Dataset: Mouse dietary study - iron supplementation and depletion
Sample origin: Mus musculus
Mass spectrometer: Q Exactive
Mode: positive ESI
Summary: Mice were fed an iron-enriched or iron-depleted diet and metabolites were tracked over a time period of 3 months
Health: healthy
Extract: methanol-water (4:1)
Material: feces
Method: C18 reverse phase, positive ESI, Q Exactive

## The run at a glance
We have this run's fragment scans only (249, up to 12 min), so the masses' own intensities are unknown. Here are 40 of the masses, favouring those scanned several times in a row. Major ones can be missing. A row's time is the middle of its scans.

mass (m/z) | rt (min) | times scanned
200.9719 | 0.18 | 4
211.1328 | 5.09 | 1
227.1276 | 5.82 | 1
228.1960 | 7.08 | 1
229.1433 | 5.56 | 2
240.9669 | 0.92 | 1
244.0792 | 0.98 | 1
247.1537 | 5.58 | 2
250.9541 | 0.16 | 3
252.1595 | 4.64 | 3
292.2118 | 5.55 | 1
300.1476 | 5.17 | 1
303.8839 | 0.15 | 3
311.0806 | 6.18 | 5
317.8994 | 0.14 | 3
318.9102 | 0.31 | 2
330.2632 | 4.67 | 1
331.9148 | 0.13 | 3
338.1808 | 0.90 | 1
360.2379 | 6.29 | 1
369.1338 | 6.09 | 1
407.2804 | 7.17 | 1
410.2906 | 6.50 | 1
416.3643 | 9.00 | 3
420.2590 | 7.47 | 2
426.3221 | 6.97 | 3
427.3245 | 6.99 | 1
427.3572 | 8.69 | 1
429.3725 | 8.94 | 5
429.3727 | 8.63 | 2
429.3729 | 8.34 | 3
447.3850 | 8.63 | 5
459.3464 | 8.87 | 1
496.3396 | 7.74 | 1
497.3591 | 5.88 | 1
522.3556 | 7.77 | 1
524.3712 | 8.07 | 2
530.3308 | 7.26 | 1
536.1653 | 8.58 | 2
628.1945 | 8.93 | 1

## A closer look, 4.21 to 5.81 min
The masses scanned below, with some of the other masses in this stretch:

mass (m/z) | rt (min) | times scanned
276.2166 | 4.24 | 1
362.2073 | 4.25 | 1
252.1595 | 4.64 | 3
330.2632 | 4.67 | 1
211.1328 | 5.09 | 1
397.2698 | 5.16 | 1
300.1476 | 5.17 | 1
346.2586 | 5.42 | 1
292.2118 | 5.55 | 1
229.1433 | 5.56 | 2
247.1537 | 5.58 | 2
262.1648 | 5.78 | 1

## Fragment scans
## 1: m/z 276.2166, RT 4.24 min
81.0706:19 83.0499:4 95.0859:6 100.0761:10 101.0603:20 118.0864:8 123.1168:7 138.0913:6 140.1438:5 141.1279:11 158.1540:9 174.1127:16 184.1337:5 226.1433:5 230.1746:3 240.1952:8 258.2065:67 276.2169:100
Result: Ion C14H30NO4+, likely [M+H]+ of C14H29NO4; structure open. Confidence 0.93.
Fragment ions:
- 276.2169: C14H30NO4+ (precursor)
- 258.2065: C14H28NO3+
- 240.1952: C14H26NO2+
- 230.1746: C12H24NO3+
- 174.1127: C8H16NO3+
- 158.1540: C9H20NO+
- 141.1279: C9H17O+
- 140.1438: C9H18N+
- 138.0913: C8H12NO+
- 123.1168: C9H15+
- 118.0864: C5H12NO2+
- 101.0603: C5H9O2+
- 100.0761: C5H10NO+
- 95.0859: C7H11+
- 83.0499: C5H7O+
- 81.0706: C6H9+

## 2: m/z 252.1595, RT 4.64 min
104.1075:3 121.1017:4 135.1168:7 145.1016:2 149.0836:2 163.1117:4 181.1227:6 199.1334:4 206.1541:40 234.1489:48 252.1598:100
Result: Ion C14H22NO3+, likely [M+H]+ of C14H21NO3; structure open. Confidence 0.90.
Chance of each structure for C14H21NO3 [M+H]+:
- CC(C)CC(NCCc1ccc(O)cc1)C(=O)O 10%
- 8-(5-hydroxy-6-methyl-2-pyridinyl)octanoic acid, Cc1nc(CCCCCCCC(=O)O)ccc1O 6%
- 2-[(2-hydroxy-2-phenylethyl)amino]-4-methylpentanoic acid, CC(C)CC(NCC(O)c1ccccc1)C(=O)O 5%
- other 79%
Fragment ions:
- 252.1598: C14H22NO3+ (precursor)
- 234.1489: C14H20NO2+
- 206.1541: C13H20NO+
- 199.1334: C11H19O3+
- 181.1227: C11H17O2+
- 163.1117: C11H15O+
- 135.1168: C10H15+
- 121.1017: C9H13+
- 104.1075: C5H14NO+

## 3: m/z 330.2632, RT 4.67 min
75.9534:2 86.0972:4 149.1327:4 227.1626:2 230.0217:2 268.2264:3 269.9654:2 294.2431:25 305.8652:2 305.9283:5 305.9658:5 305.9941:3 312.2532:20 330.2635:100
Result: Ion formula C18H36NO4+; adduct and structure open. Confidence 0.98.
Chance of each structure for C18H35NO4 [M+H]+:
- CC1NC(CCCCCCCCCC(O)CC(=O)O)CCC1O 8%
- CC(O)C1CCC(CCCCCCCCCC(O)CC(=O)O)N1 5%
- other 87%
Fragment ions:
- 330.2635: C18H36NO4+ (precursor)
- 312.2532: C18H34NO3+
- 294.2431: C18H32NO2+
- 268.2264: C16H30NO2+
- 149.1327: C11H17+
- 86.0972: C5H12N+

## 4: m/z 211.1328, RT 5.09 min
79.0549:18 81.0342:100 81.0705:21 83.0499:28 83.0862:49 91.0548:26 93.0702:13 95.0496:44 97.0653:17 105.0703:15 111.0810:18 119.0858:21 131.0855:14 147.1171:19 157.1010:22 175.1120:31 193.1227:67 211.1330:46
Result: Ion formula C12H19O3+; adduct and structure open. Confidence 1.00.
Fragment ions:
- 211.1330: C12H19O3+ (precursor)
- 193.1227: C12H17O2+
- 175.1120: C12H15O+
- 157.1010: C12H13+
- 147.1171: C11H15+
- 131.0855: C10H11+
- 119.0858: C9H11+
- 111.0810: C7H11O+
- 105.0703: C8H9+
- 97.0653: C6H9O+
- 95.0496: C6H7O+
- 93.0702: C7H9+
- 91.0548: C7H7+
- 83.0862: C6H11+
- 83.0499: C5H7O+
- 81.0705: C6H9+
- 81.0342: C5H5O+
- 79.0549: C6H7+

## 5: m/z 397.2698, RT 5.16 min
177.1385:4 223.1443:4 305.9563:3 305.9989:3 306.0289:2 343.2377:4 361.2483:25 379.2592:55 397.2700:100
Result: Ion formula C21H37N2O5+; adduct and structure open. Confidence 0.93.
Fragment ions:
- 397.2700: C21H37N2O5+ (precursor)
- 379.2592: C21H35N2O4+
- 361.2483: C21H33N2O3+
- 343.2377: C21H31N2O2+
- 223.1443: C12H19N2O2+
- 177.1385: C11H17N2+

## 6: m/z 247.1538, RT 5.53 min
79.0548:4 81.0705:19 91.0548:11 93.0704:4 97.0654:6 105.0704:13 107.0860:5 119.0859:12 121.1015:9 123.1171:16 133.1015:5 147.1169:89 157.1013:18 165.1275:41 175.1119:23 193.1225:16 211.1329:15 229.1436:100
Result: Ion C12H23O5+, likely [M+H]+ of C12H22O5; structure open. Confidence 1.00.
Chance of each structure for C12H22O5 [M+H]+:
- 3-hydroxydodecanedioic acid, O=C(O)CCCCCCCCC(O)CC(=O)O 43%
- 6-hydroxydodecanedioic acid, O=C(O)CCCCCC(O)CCCCC(=O)O 8%
- 5-hydroxydodecanedioic acid, O=C(O)CCCCCCC(O)CCCC(=O)O 5%
- other 44%
Fragment ions:
- 229.1436: C12H21O4+
- 211.1329: C12H19O3+
- 193.1225: C12H17O2+
- 175.1119: C12H15O+
- 165.1275: C11H17O+
- 157.1013: C12H13+
- 147.1169: C11H15+
- 133.1015: C10H13+
- 123.1171: C9H15+
- 121.1015: C9H13+
- 119.0859: C9H11+
- 107.0860: C8H11+
- 105.0704: C8H9+
- 97.0654: C6H9O+
- 93.0704: C7H9+
- 91.0548: C7H7+
- 81.0705: C6H9+
- 79.0548: C6H7+

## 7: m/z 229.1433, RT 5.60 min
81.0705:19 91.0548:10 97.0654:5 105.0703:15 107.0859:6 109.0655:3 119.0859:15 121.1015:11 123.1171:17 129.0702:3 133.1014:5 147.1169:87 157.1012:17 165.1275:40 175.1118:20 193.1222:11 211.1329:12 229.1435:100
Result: Comes out with scan 6, and the two masses fit one molecule, C12H22O5, as [M+H]+ there and [M+H-H2O]+ here. Going by this scan only: Tentative: FA 12:2;O2 (C12H20O4, [M+H]+). The places of the oxygens and of any double bond are not determined.
Fragment ions:
- 229.1435: C12H21O4+ (precursor)
- 193.1222: C12H17O2+
- 175.1118: C12H15O+
- 165.1275: C11H17O+
- 157.1012: C12H13+
- 147.1169: C11H15+
- 133.1014: C10H13+
- 129.0702: C10H9+
- 123.1171: C9H15+
- 121.1015: C9H13+
- 119.0859: C9H11+
- 109.0655: C7H9O+
- 107.0859: C8H11+
- 105.0703: C8H9+
- 97.0654: C6H9O+
- 91.0548: C7H7+
- 81.0705: C6H9+

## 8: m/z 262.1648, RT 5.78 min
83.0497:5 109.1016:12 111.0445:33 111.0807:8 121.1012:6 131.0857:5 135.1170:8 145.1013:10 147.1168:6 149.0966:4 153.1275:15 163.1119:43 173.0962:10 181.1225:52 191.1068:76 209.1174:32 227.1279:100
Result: Ion C12H24NO5+, likely [M+NH4]+ of C12H20O5; structure open. Confidence 0.98.
Fragment ions:
- 227.1279: C12H19O4+
- 209.1174: C12H17O3+
- 191.1068: C12H15O2+
- 181.1225: C11H17O2+
- 173.0962: C12H13O+
- 163.1119: C11H15O+
- 153.1275: C10H17O+
- 149.0966: C10H13O+
- 147.1168: C11H15+
- 145.1013: C11H13+
- 135.1170: C10H15+
- 131.0857: C10H11+
- 121.1012: C9H13+
- 111.0807: C7H11O+
- 111.0445: C6H7O2+
- 109.1016: C8H13+
- 83.0497: C5H7O+

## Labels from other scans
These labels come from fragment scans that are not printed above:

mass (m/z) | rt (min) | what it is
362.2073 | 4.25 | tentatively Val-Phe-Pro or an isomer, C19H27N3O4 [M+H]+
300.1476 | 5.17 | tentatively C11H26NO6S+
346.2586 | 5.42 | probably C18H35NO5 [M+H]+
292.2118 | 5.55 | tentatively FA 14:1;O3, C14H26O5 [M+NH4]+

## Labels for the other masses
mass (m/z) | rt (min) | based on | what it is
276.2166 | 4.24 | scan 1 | probably C14H29NO4 [M+H]+
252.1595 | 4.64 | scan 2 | probably C14H21NO3 [M+H]+
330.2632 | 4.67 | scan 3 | C18H36NO4+
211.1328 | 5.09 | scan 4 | C12H19O3+
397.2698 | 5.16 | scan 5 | C21H37N2O5+
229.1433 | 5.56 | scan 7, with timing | tentatively FA 12:2;O2 or an isomer, C12H20O4 [M+H]+, though it may just be [M+H-H2O]+ of the molecule that gives 247.1537 (C12H22O5)
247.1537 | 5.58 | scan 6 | probably C12H22O5 [M+H]+
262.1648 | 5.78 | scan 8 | probably C12H20O5 [M+NH4]+